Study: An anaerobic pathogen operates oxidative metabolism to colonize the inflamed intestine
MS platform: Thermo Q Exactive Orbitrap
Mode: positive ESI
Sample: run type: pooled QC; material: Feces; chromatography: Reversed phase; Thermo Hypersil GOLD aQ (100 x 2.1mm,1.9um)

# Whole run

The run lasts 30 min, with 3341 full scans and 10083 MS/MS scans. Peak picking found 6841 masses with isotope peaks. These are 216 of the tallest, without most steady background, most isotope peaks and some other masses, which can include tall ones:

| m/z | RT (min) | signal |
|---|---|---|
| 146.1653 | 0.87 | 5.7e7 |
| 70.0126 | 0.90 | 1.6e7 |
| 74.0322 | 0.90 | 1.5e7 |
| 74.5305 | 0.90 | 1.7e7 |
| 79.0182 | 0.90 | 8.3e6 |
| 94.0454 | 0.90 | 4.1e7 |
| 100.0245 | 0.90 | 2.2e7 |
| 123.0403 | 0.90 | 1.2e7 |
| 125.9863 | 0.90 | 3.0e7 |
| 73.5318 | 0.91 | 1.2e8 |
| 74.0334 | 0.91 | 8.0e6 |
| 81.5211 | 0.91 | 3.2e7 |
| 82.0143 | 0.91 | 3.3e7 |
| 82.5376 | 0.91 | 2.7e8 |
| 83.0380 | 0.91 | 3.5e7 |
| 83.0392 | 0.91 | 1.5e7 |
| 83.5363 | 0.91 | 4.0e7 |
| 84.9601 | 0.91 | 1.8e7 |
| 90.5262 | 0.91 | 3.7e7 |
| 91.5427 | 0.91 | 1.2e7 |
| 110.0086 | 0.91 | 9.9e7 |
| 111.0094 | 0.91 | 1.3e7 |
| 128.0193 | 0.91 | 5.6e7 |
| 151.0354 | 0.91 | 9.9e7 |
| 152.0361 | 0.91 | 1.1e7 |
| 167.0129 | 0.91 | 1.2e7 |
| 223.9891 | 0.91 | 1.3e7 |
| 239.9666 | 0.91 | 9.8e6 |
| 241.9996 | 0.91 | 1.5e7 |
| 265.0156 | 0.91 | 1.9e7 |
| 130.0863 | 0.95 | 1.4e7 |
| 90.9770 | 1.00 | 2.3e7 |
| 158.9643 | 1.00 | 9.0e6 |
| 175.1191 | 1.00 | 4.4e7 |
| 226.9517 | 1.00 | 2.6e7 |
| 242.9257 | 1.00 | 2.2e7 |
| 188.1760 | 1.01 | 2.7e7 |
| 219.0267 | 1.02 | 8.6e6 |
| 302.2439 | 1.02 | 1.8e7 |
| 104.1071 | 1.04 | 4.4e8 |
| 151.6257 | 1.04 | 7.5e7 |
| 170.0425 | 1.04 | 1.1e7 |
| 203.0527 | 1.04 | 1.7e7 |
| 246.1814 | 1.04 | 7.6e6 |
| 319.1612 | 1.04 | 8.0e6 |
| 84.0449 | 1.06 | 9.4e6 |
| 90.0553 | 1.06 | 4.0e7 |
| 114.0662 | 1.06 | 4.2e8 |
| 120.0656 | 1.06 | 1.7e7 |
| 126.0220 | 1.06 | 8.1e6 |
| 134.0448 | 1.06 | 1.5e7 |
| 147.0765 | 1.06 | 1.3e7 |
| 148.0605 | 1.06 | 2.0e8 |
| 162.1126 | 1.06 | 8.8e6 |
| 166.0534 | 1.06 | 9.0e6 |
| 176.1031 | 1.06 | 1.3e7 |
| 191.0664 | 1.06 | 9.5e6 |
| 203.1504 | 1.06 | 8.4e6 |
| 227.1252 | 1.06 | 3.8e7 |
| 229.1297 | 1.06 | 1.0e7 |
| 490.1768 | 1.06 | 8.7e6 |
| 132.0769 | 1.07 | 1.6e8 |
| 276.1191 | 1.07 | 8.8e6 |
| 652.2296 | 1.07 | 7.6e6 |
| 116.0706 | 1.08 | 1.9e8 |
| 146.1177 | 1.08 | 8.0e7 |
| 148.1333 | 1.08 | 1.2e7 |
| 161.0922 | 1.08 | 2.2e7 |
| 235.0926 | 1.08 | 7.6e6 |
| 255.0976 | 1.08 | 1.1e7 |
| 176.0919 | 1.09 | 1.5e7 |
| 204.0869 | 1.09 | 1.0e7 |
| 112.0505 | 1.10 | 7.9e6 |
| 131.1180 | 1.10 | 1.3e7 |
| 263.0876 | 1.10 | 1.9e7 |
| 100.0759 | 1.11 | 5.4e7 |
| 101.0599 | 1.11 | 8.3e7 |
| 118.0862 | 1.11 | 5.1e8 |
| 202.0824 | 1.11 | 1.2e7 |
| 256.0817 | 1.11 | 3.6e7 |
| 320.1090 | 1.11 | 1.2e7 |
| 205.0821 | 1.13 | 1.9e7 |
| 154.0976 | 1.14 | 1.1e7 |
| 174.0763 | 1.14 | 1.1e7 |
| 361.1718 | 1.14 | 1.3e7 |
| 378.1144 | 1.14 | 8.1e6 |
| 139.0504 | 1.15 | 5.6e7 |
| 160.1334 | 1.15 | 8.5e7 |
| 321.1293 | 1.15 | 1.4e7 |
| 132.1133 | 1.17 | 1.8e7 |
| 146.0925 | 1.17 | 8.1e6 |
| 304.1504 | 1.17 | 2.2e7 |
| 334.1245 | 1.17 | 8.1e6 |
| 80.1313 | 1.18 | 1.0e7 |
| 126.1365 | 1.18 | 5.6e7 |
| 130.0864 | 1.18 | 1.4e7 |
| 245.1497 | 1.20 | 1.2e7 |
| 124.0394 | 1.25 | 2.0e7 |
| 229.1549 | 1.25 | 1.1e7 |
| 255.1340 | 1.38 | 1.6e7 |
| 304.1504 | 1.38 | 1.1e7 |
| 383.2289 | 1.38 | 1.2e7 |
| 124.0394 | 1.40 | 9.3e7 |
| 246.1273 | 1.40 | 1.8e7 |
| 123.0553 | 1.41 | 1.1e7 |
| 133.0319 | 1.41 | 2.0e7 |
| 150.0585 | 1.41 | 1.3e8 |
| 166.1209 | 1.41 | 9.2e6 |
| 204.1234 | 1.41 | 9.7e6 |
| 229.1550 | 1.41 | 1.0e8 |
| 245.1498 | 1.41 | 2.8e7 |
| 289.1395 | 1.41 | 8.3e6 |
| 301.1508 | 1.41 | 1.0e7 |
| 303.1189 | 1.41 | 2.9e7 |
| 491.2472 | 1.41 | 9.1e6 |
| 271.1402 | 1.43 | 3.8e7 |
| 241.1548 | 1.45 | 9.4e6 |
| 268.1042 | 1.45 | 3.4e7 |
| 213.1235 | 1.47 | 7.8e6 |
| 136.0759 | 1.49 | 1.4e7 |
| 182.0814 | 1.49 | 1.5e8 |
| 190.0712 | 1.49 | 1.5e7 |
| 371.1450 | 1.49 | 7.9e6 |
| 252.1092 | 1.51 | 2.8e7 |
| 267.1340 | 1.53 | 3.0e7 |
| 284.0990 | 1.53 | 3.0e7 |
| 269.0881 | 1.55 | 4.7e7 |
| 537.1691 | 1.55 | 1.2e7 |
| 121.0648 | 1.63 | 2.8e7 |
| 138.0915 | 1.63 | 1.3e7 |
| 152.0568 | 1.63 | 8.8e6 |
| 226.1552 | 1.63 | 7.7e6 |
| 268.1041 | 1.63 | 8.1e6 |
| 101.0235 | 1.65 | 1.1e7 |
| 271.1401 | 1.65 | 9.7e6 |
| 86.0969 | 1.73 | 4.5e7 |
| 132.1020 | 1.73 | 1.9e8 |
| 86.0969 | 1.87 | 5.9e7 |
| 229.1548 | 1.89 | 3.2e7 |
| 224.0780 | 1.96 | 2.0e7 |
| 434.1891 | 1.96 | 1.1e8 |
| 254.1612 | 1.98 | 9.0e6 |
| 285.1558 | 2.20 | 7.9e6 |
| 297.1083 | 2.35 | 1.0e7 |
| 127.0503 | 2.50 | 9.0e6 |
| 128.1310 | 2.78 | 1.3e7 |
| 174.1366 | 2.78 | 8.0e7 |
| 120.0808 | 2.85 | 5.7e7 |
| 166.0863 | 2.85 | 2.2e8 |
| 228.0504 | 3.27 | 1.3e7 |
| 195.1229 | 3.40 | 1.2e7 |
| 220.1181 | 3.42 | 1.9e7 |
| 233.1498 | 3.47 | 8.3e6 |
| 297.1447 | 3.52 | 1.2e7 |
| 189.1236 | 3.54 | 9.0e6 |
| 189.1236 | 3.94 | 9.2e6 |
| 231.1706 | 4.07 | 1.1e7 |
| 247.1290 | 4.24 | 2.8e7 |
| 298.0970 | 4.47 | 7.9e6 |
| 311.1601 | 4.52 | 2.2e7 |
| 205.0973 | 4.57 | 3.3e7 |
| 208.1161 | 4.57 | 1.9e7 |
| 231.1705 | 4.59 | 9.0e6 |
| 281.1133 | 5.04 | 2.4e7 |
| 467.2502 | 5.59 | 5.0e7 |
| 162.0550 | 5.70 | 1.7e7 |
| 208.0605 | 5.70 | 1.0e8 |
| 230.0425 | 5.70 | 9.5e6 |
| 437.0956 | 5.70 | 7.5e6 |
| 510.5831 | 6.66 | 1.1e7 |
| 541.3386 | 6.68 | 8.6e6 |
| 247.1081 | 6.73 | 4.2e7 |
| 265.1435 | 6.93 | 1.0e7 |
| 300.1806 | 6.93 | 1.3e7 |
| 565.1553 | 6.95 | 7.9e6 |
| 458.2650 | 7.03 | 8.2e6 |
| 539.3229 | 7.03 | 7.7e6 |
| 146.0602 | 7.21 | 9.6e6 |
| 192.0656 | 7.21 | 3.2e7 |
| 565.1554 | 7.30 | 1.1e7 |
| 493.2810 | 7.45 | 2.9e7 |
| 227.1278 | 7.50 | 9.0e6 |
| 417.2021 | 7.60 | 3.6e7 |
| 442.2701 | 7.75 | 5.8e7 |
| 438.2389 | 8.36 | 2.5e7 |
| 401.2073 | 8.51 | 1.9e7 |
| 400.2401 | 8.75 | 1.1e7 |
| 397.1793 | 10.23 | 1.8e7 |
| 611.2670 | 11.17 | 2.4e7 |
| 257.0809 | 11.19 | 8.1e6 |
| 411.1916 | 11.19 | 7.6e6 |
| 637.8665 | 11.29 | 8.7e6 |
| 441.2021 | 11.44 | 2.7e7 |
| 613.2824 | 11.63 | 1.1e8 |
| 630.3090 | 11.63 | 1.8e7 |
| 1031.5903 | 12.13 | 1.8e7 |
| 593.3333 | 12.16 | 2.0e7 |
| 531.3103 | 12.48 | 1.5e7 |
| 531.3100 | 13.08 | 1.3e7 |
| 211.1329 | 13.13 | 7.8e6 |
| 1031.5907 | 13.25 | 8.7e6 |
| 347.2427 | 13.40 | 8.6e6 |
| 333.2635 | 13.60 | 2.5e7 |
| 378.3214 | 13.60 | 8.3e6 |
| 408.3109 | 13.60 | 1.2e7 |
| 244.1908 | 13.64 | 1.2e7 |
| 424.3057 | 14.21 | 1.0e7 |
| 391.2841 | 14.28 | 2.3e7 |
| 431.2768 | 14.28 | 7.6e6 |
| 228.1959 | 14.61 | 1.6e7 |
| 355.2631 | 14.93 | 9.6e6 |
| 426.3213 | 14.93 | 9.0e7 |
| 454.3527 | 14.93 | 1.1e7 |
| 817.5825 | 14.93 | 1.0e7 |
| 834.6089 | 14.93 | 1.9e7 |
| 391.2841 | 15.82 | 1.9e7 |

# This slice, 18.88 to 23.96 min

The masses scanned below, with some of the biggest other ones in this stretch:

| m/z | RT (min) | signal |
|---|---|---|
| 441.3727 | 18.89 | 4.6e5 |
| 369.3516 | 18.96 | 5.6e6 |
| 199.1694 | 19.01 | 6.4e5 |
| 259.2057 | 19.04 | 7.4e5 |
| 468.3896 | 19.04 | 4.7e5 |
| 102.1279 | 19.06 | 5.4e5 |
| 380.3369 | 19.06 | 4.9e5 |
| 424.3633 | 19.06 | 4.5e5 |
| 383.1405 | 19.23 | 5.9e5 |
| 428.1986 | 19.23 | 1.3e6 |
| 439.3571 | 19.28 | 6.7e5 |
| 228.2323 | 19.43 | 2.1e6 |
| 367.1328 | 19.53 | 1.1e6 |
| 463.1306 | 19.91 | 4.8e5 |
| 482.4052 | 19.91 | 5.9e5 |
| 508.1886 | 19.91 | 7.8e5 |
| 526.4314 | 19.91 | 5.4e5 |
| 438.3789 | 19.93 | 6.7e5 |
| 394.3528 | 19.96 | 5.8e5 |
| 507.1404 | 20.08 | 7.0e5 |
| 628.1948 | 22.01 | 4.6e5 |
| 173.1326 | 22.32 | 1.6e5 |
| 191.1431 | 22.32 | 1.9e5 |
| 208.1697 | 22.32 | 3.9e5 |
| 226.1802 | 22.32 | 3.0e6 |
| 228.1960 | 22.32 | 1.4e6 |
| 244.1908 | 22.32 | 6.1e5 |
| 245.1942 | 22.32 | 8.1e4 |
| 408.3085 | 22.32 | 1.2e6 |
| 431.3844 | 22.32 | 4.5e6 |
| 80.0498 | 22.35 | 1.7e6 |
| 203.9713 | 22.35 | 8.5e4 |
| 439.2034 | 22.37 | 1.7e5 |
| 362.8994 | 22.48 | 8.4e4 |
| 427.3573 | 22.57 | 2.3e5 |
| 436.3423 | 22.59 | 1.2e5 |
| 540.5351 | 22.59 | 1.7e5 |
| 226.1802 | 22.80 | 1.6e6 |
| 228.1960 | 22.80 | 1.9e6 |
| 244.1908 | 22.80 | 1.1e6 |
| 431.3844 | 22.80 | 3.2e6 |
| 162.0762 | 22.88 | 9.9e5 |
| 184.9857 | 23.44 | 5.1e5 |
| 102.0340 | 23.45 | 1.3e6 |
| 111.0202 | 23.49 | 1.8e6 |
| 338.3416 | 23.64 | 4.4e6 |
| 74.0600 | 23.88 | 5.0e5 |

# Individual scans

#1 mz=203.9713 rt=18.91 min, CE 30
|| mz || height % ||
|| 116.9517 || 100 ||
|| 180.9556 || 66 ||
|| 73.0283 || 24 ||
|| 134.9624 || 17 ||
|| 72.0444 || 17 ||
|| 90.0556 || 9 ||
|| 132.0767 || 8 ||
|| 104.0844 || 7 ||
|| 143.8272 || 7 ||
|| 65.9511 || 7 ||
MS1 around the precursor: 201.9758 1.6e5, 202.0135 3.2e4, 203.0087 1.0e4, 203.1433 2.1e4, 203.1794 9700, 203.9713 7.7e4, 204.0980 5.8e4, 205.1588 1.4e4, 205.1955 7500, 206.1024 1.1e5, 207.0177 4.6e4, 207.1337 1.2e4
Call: Reads as inorganic or metal-containing ion. (p = 0.80)

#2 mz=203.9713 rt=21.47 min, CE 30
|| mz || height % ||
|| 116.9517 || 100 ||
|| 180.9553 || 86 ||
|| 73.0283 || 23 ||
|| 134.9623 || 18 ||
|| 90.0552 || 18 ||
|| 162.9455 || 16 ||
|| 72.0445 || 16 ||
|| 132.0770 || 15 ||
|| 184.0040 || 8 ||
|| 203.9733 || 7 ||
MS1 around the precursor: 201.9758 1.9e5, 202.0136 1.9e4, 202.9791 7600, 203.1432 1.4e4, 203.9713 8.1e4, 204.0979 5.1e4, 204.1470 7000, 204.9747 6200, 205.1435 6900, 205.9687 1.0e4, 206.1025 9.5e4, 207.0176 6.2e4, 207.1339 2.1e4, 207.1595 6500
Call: Reads as inorganic or metal-containing ion. (p = 0.80)

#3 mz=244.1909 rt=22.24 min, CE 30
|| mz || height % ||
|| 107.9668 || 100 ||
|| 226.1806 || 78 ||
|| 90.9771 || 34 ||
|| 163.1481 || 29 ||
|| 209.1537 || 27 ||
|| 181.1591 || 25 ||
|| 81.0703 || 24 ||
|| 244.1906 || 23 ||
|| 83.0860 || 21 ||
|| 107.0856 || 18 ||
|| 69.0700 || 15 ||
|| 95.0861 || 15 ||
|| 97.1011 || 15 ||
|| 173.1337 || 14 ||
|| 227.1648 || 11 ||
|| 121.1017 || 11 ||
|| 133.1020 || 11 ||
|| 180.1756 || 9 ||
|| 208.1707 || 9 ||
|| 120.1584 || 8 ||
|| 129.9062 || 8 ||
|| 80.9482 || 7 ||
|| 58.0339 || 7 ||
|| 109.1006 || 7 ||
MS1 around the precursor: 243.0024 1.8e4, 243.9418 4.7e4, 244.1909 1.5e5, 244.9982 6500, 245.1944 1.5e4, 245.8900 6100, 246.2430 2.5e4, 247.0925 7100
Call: Likely formula C13H25NO3 ([M+H]+, ion C13H26NO3+). (p = 0.93).
Assigned peaks: 69.0700 C5H9+ (C8H17NO3 lost) | 81.0703 C6H9+ (C7H17NO3 lost) | 83.0860 C6H11+ (C7H15NO3 lost) | 95.0861 C7H11+ (C6H15NO3 lost) | 97.1011 C7H13+ (C6H13NO3 lost) | 107.0856 C8H11+ | 109.1006 C8H13+ (C5H13NO3 lost) | 121.1017 C9H13+ | 133.1020 C10H13+ | 163.1481 C12H19+ | 180.1756 C12H22N+ (CH2O2 + H2O lost) | 181.1591 C12H21O+ (CH5NO2 lost) | 208.1707 C13H22NO+ (2 H2O lost) | 209.1537 C13H21O2+ (H2O + NH3 lost) | 226.1806 C13H24NO2+ (H2O lost) | 227.1648 C13H23O3+ (NH3 lost) | 244.1906 C13H26NO3+ precursor
Candidates for C13H25NO3 [M+H]+, with the chance of each: 13-amino-13-oxotridecanoic acid, NC(=O)CCCCCCCCCCCC(=O)O (in silico), p=0.12 | something else, p=0.88

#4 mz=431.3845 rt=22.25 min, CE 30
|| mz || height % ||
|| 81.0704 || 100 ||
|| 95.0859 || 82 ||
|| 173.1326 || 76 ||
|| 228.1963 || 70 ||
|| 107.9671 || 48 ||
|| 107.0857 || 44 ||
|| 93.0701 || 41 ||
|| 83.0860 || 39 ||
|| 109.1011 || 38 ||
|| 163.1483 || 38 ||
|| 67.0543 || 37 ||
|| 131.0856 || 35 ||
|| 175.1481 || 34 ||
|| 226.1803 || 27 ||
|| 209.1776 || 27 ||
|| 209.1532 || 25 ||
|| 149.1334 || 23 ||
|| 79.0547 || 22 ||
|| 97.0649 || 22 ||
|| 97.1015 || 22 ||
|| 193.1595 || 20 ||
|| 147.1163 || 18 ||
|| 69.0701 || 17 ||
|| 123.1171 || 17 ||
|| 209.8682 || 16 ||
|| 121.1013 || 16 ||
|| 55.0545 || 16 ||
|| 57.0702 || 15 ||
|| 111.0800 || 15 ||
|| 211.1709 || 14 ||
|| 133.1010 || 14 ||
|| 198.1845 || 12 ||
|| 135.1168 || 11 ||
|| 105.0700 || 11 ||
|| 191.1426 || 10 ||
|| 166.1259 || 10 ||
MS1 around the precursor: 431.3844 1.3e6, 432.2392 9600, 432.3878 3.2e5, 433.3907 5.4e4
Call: Tentative formulas, best first: C24H51N2O4+, score 0.77. If C24H51N2O4+: fragments: 228.1963 C13H26NO2+, 226.1803 C13H24NO2+, 209.1532 C13H21O2+, 198.1845 C12H24NO+, 193.1595 C13H21O+, 191.1426 C13H19O+, 175.1481 C13H19+, 173.1326 C13H17+, 163.1483 C12H19+, 149.1334 C11H17+, 147.1163 C11H15+, 135.1168 C10H15+, 133.1010 C10H13+, 131.0856 C10H11+, 123.1171 C9H15+, 121.1013 C9H13+, 111.0800 C7H11O+, 109.1011 C8H13+, 107.0857 C8H11+, 105.0700 C8H9+, 97.1015 C7H13+, 97.0649 C6H9O+, 95.0859 C7H11+, 93.0701 C7H9+, 83.0860 C6H11+, 81.0704 C6H9+, 79.0547 C6H7+, 69.0701 C5H9+, 67.0543 C5H7+, 57.0702 C4H9+, 55.0545 C4H7+.

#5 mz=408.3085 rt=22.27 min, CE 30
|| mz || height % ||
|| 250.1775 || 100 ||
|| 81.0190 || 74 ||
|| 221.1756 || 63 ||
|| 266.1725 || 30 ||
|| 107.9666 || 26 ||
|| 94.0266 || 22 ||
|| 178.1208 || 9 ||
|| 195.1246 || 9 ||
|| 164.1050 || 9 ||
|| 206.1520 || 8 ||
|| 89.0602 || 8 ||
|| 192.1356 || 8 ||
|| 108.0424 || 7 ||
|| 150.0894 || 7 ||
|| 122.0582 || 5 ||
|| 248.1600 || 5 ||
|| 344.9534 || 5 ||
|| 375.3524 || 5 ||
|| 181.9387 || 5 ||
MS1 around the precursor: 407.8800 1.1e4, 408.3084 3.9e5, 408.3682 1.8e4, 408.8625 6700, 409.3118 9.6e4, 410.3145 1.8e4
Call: Tentative formulas, best first: C22H43NNaO4+, score 0.62. The first would be C22H43NO4 as [M+Na]+. If C22H43NNaO4+: fragments: 266.1725 C13H25NNaO3+, 250.1775 C13H25NNaO2+, 221.1756 C11H25O4+, 206.1520 C11H21NNaO+, 192.1356 C10H19NNaO+, 178.1208 C9H17NNaO+, 164.1050 C8H15NNaO+, 150.0894 C7H13NNaO+, 122.0582 C5H9NNaO+, 108.0424 C4H7NNaO+, 94.0266 C3H5NNaO+.

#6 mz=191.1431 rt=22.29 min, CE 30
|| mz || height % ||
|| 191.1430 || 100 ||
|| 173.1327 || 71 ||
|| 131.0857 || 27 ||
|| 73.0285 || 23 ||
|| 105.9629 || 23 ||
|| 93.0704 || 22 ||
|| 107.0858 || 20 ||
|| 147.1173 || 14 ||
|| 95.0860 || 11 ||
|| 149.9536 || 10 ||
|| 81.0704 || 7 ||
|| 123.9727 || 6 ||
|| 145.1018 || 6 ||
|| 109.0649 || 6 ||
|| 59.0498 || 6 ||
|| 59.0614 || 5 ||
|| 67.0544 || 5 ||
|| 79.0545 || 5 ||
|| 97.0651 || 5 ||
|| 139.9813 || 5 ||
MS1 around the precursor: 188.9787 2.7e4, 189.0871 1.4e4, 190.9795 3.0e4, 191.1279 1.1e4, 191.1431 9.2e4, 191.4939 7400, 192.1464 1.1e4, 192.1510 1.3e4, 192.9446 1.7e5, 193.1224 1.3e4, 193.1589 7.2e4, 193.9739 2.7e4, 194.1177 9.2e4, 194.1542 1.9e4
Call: Ion formula C13H19O+; adduct and structure open. (p = 1.00).
Assigned peaks: 59.0498 C3H7O+ (C10H12 lost) | 67.0544 C5H7+ (C8H12O lost) | 79.0545 C6H7+ (C7H12O lost) | 81.0704 C6H9+ (C7H10O lost) | 93.0704 C7H9+ (C6H10O lost) | 95.0860 C7H11+ (C6H8O lost) | 97.0651 C6H9O+ (C7H10 lost) | 107.0858 C8H11+ (C5H8O lost) | 109.0649 C7H9O+ (C6H10 lost) | 131.0857 C10H11+ (C3H8O lost) | 145.1018 C11H13+ (C2H6O lost) | 147.1173 C11H15+ (C2H4O lost) | 173.1327 C13H17+ (H2O lost) | 191.1430 C13H19O+ precursor

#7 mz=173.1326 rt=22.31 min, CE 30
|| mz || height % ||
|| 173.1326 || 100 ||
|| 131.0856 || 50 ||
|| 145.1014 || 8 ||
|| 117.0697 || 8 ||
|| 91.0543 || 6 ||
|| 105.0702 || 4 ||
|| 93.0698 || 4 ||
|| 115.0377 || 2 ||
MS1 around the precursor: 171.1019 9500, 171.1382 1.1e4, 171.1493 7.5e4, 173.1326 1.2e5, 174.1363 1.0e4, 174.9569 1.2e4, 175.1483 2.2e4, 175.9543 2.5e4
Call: Elutes with scan 6, and together they fit one molecule, C13H18O, as [M+H]+ there and [M+H-H2O]+ here. The ion is then C13H17+.
Assigned peaks: 91.0543 C7H7+ (C6H10 lost) | 93.0698 C7H9+ (C6H8 lost) | 105.0702 C8H9+ (C5H8 lost) | 117.0697 C9H9+ (C4H8 lost) | 131.0856 C10H11+ (C3H6 lost) | 145.1014 C11H13+ (C2H4 lost) | 173.1326 C13H17+ precursor

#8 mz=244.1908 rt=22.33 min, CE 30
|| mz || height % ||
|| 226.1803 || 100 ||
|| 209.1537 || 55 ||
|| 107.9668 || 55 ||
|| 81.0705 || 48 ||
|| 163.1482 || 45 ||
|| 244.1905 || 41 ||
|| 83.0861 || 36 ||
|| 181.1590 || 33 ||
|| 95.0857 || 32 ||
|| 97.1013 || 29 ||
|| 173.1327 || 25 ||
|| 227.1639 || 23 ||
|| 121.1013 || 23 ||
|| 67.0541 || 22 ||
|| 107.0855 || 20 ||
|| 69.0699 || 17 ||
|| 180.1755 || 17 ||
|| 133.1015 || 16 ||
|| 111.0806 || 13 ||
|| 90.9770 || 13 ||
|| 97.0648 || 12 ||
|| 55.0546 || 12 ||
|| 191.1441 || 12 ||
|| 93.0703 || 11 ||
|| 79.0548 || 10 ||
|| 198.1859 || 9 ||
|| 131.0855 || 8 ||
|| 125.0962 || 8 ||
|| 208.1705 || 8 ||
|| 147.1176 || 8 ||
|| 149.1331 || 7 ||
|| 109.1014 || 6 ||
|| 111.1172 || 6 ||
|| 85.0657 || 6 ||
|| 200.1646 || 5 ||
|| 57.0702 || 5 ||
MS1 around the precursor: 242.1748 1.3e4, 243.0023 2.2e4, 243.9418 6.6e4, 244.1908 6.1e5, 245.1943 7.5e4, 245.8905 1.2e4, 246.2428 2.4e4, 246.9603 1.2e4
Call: Ion formula C13H26NO3+; adduct and structure open. (p = 1.00).
Assigned peaks: 55.0546 C4H7+ (C9H19NO3 lost) | 57.0702 C4H9+ (C9H17NO3 lost) | 67.0541 C5H7+ (C8H19NO3 lost) | 69.0699 C5H9+ (C8H17NO3 lost) | 79.0548 C6H7+ | 81.0705 C6H9+ (C7H17NO3 lost) | 83.0861 C6H11+ (C7H15NO3 lost) | 85.0657 C5H9O+ (C8H17NO2 lost) | 93.0703 C7H9+ | 95.0857 C7H11+ (C6H15NO3 lost) | 97.0648 C6H9O+ (C7H17NO2 lost) | 97.1013 C7H13+ (C6H13NO3 lost) | 107.0855 C8H11+ | 109.1014 C8H13+ (C5H13NO3 lost) | 111.0806 C7H11O+ (C6H15NO2 lost) | 111.1172 C8H15+ (C5H11NO3 lost) | 121.1013 C9H13+ | 125.0962 C8H13O+ (C5H13NO2 lost) | 131.0855 C10H11+ | 133.1015 C10H13+ | 147.1176 C11H15+ | 149.1331 C11H17+ | 163.1482 C12H19+ | 173.1327 C13H17+ | 180.1755 C12H22N+ (CH2O2 + H2O lost) | 181.1590 C12H21O+ (CH5NO2 lost) | 191.1441 C13H19O+ (2 H2O + NH3 lost) | 198.1859 C12H24NO+ (CH2O2 lost) | 200.1646 C11H22NO2+ (C2H4O lost) | 208.1705 C13H22NO+ (2 H2O lost) | 209.1537 C13H21O2+ (H2O + NH3 lost) | 226.1803 C13H24NO2+ (H2O lost) | 227.1639 C13H23O3+ (NH3 lost) | 244.1905 C13H26NO3+ precursor
Candidates for C13H25NO3 [M+H]+, with the chance of each: 13-amino-13-oxotridecanoic acid, NC(=O)CCCCCCCCCCCC(=O)O (in silico), p=0.13 | something else, p=0.87

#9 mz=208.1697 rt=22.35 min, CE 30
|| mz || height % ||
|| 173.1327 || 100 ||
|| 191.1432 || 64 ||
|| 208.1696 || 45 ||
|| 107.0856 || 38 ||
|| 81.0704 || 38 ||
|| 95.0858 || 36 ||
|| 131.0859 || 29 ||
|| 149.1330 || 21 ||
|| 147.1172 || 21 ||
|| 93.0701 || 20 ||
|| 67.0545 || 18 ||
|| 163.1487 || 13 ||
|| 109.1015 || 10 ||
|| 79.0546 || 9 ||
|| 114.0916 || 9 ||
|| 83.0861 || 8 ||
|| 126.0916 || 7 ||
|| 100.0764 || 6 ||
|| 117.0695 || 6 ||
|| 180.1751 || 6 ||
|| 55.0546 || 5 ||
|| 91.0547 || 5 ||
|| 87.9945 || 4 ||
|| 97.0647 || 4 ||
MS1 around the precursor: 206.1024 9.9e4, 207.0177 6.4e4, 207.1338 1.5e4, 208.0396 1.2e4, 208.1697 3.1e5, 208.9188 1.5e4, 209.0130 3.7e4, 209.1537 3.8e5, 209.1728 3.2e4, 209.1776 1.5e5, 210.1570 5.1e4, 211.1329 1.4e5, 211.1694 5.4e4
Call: Elutes with scan 3, and the two masses fit one molecule, C13H25NO3, as [M+H]+ there and [M+H-2H2O]+ here. That would make the ion C13H22NO+.
Assigned peaks: 55.0546 C4H7+ (C9H15NO lost) | 67.0545 C5H7+ (C8H15NO lost) | 79.0546 C6H7+ (C7H15NO lost) | 81.0704 C6H9+ (C7H13NO lost) | 83.0861 C6H11+ (C7H11NO lost) | 91.0547 C7H7+ (C6H15NO lost) | 93.0701 C7H9+ (C6H13NO lost) | 95.0858 C7H11+ (C6H11NO lost) | 97.0647 C6H9O+ (C7H13N lost) | 100.0764 C5H10NO+ (C8H12 lost) | 107.0856 C8H11+ (C5H11NO lost) | 109.1015 C8H13+ (C5H9NO lost) | 114.0916 C6H12NO+ (C7H10 lost) | 126.0916 C7H12NO+ (C6H10 lost) | 131.0859 C10H11+ | 147.1172 C11H15+ (C2H7NO lost) | 149.1330 C11H17+ (C2H5NO lost) | 163.1487 C12H19+ (CH3NO lost) | 173.1327 C13H17+ (H2O + NH3 lost) | 180.1751 C12H22N+ (CO lost) | 191.1432 C13H19O+ (NH3 lost) | 208.1696 C13H22NO+ precursor

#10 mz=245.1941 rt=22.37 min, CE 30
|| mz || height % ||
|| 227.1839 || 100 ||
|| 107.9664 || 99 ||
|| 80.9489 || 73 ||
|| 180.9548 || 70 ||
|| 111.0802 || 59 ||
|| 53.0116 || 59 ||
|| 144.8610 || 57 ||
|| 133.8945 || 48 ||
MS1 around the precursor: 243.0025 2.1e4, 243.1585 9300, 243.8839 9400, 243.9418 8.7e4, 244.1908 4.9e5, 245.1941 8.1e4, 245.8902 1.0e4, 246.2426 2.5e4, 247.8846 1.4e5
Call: Best ion formula, uncertain: C13H26NO3+. What was isolated is the M+1 isotope of that ion.

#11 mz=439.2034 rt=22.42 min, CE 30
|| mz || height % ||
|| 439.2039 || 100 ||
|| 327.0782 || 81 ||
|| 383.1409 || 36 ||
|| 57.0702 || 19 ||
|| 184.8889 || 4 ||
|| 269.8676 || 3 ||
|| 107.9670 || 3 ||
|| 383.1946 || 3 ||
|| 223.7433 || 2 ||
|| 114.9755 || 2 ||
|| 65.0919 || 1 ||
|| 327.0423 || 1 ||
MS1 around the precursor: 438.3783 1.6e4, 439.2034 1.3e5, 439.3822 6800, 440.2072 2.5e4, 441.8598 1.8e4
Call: Likely formula C26H31O4P ([M+H]+, ion C26H32O4P+). (p = 0.98).
Assigned peaks: 57.0702 C4H9+ | 327.0782 C18H16O4P+ (C8H16 lost) | 383.1409 C22H24O4P+ (C4H8 lost) | 439.2039 C26H32O4P+ precursor
Candidates for C26H31O4P [M+H]+, with the chance of each: bis(4-tert-butylphenyl) phenyl phosphate, CC(C)(C)c1ccc(OP(=O)(Oc2ccccc2)Oc2ccc(C(C)(C)C)cc2)cc1, p=0.16 | bis(2-tert-butylphenyl) phenyl phosphate, CC(C)(C)c1ccccc1OP(=O)(Oc1ccccc1)Oc1ccccc1C(C)(C)C, p=0.15 | (2,4-ditert-butylphenyl) diphenyl phosphate, CC(C)(C)c1ccc(OP(=O)(Oc2ccccc2)Oc2ccccc2)c(C(C)(C)C)c1, p=0.05 | bis(3-tert-butylphenyl) phenyl phosphate, CC(C)(C)c1cccc(OP(=O)(Oc2ccccc2)Oc2cccc(C(C)(C)C)c2)c1, p=0.03 | something else, p=0.61

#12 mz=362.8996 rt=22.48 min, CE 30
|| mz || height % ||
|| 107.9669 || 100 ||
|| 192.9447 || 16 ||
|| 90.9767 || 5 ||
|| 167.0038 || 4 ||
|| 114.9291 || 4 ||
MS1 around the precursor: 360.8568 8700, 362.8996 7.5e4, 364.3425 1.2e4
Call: Probably not a sample metabolite as such: salt cluster ion, N4O12Na5+. (p = 0.96)

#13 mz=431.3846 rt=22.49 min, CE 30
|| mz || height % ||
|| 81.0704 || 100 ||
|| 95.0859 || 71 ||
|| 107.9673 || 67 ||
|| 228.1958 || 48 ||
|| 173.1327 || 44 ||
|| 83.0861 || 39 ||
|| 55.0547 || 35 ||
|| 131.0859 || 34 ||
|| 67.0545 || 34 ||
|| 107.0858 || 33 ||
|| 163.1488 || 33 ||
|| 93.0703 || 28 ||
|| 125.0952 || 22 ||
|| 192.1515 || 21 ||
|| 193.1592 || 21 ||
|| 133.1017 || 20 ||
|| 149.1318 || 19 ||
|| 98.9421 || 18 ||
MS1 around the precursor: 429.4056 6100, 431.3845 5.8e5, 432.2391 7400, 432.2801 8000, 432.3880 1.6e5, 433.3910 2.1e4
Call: By mass alone: 173.1327 C13H17+, 163.1488 C12H19+, 133.1017 C10H13+, 131.0859 C10H11+, 107.0858 C8H11+, 95.0859 C7H11+, 93.0703 C7H9+, 83.0861 C6H11+, 81.0704 C6H9+, 67.0545 C5H7+, 55.0547 C4H7+.

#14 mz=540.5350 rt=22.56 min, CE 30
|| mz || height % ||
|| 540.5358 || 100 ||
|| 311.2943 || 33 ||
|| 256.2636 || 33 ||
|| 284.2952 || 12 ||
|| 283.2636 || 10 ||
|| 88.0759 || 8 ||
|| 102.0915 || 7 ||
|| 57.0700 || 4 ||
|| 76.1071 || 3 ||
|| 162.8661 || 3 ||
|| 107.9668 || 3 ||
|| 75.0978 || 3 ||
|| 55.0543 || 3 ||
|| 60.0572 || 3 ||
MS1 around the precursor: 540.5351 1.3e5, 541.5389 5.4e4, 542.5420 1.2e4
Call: Ion formula C34H70NO3+; adduct and structure open. (p = 0.99).
Assigned peaks: 55.0543 C4H7+ | 57.0700 C4H9+ | 88.0759 C4H10NO+ | 102.0915 C5H12NO+ | 256.2636 C16H34NO+ | 283.2636 C18H35O2+ | 284.2952 C18H38NO+ | 311.2943 C20H39O2+ | 540.5358 C34H70NO3+ precursor

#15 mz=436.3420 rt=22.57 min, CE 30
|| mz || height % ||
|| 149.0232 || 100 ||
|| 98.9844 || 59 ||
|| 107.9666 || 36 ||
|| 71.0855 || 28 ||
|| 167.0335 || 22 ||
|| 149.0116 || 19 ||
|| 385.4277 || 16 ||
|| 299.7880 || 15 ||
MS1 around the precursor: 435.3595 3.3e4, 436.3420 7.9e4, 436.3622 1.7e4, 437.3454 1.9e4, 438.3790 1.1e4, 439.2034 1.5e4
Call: Tentatively Diisononyl phthalate, CC(C)CCCCCCOC(=O)c1ccccc1C(=O)OCCCCCCC(C)C or a related isomer (C26H42O4, [M+NH4]+). (p = 0.53). Class: Benzene and substituted derivatives.
Assigned peaks: 71.0855 C5H11+ | 149.0232 C8H5O3+ | 167.0335 C8H7O4+

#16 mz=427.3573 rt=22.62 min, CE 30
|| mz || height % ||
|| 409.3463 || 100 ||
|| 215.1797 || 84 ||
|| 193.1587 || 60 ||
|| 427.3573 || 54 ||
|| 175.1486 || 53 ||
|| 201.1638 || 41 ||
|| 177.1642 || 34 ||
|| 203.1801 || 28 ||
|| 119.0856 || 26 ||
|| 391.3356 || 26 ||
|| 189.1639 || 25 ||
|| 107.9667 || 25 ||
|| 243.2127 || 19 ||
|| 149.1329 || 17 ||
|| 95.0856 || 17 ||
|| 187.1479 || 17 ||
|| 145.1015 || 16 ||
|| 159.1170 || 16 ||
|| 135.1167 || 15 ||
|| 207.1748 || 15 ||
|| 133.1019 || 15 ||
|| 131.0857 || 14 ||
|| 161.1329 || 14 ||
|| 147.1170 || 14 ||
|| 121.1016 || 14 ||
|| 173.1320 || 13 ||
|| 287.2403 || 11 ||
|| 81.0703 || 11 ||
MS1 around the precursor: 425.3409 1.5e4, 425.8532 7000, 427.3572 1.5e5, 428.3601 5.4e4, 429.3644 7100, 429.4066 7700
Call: Likely formula C29H46O2 ([M+H]+, ion C29H47O2+). (p = 0.72).
Assigned peaks: 81.0703 C6H9+ | 95.0856 C7H11+ | 119.0856 C9H11+ | 121.1016 C9H13+ | 131.0857 C10H11+ | 133.1019 C10H13+ | 135.1167 C10H15+ | 145.1015 C11H13+ | 147.1170 C11H15+ | 149.1329 C11H17+ | 159.1170 C12H15+ | 161.1329 C12H17+ | 173.1320 C13H17+ | 175.1486 C13H19+ | 177.1642 C13H21+ | 187.1479 C14H19+ | 189.1639 C14H21+ | 193.1587 C13H21O+ | 201.1638 C15H21+ | 203.1801 C15H23+ | 207.1748 C14H23O+ | 215.1797 C16H23+ | 391.3356 C29H43+ (2 H2O lost) | 409.3463 C29H45O+ (H2O lost) | 427.3573 C29H47O2+ precursor

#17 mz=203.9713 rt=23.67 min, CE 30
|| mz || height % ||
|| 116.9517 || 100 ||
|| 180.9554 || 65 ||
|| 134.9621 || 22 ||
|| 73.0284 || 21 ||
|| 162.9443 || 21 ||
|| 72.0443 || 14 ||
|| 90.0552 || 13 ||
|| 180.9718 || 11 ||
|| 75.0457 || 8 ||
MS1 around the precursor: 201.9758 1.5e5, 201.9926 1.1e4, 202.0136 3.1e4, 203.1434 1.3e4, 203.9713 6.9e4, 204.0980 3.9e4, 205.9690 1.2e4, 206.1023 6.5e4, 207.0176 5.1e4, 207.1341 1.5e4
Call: Reads as inorganic or metal-containing ion. (p = 0.80)

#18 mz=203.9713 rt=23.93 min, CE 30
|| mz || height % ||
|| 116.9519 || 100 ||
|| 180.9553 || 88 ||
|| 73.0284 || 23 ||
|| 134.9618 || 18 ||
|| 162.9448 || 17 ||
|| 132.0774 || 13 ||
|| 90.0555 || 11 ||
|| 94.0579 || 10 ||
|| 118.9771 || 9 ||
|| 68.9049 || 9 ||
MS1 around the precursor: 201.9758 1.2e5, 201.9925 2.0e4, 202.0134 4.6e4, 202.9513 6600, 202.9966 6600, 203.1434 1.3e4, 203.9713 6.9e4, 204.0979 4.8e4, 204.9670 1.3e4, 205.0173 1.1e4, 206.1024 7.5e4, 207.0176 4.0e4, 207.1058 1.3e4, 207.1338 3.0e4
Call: Reads as inorganic or metal-containing ion. (p = 0.80)

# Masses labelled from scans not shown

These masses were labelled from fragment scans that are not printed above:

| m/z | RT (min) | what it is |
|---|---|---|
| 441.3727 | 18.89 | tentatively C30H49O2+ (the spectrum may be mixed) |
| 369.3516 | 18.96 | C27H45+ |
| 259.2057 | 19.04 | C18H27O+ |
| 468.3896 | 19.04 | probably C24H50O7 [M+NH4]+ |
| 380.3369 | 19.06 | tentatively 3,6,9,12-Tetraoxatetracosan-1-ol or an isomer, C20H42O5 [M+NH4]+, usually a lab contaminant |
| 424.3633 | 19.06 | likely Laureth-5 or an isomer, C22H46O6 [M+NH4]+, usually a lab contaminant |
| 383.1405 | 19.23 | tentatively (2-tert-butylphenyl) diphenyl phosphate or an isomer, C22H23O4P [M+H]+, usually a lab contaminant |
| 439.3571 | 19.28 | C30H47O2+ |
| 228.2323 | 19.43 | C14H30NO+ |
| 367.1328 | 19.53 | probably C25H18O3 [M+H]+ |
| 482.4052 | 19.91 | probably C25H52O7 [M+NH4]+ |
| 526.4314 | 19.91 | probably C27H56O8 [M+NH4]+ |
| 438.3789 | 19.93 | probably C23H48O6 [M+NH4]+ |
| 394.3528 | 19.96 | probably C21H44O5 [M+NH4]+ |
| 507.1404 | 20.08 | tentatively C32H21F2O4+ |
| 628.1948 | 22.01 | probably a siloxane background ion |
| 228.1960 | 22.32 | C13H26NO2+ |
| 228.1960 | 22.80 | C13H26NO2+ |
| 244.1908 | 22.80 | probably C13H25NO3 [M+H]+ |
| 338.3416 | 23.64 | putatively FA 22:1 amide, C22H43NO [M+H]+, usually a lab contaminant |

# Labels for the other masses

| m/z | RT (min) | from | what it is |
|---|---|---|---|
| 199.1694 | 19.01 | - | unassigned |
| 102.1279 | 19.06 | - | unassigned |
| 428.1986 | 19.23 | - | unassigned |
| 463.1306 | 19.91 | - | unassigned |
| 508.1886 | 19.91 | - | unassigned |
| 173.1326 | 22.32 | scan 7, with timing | probably [M+H-H2O]+ of the molecule that gives 191.1431 (C13H18O) |
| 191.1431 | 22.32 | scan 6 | C13H19O+, which with 173.1326 fits [M+H]+ of C13H18O |
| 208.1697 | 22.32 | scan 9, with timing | probably [M+H-2H2O]+ of the molecule that gives 244.1908 (C13H25NO3) |
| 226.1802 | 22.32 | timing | probably [M+H-H2O]+ of the molecule that gives 244.1908 (C13H25NO3) |
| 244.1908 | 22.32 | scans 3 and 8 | probably C13H25NO3 [M+H]+ |
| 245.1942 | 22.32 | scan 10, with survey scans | probably an isotope peak of 244.1908 |
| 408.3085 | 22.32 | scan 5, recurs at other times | unassigned (perhaps background, or a peak's tail) |
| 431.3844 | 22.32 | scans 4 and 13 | unassigned |
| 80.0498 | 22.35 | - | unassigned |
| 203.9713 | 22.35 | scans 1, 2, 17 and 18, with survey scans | probably an isotope peak of 201.9758 |
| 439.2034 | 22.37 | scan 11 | probably C26H31O4P [M+H]+ |
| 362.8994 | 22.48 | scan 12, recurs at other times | probably a salt cluster ion (perhaps background, or a peak's tail) |
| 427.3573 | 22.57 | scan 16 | probably C29H46O2 [M+H]+ |
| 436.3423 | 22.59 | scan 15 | tentatively Diisononyl phthalate or an isomer, C26H42O4 [M+NH4]+, usually a lab contaminant |
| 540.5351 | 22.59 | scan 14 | C34H70NO3+ |
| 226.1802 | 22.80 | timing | probably [M+H-H2O]+ of the molecule that gives 244.1908 (C13H25NO3) |
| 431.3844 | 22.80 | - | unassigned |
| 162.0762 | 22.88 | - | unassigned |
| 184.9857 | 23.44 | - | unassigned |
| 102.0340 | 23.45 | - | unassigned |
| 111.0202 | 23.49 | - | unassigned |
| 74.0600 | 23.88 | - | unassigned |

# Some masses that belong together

- At 22.32 min, 3 masses probably come from one molecule, C13H25NO3: 244.1908 [M+H]+, 226.1802 [M+H-H2O]+ and 208.1697 [M+H-2H2O]+.
- At 22.32 min, 2 masses probably come from one molecule, C13H18O: 191.1431 [M+H]+ and 173.1326 [M+H-H2O]+.
- At 22.80 min, 2 masses probably come from one molecule, C13H25NO3: 244.1908 [M+H]+ and 226.1802 [M+H-H2O]+.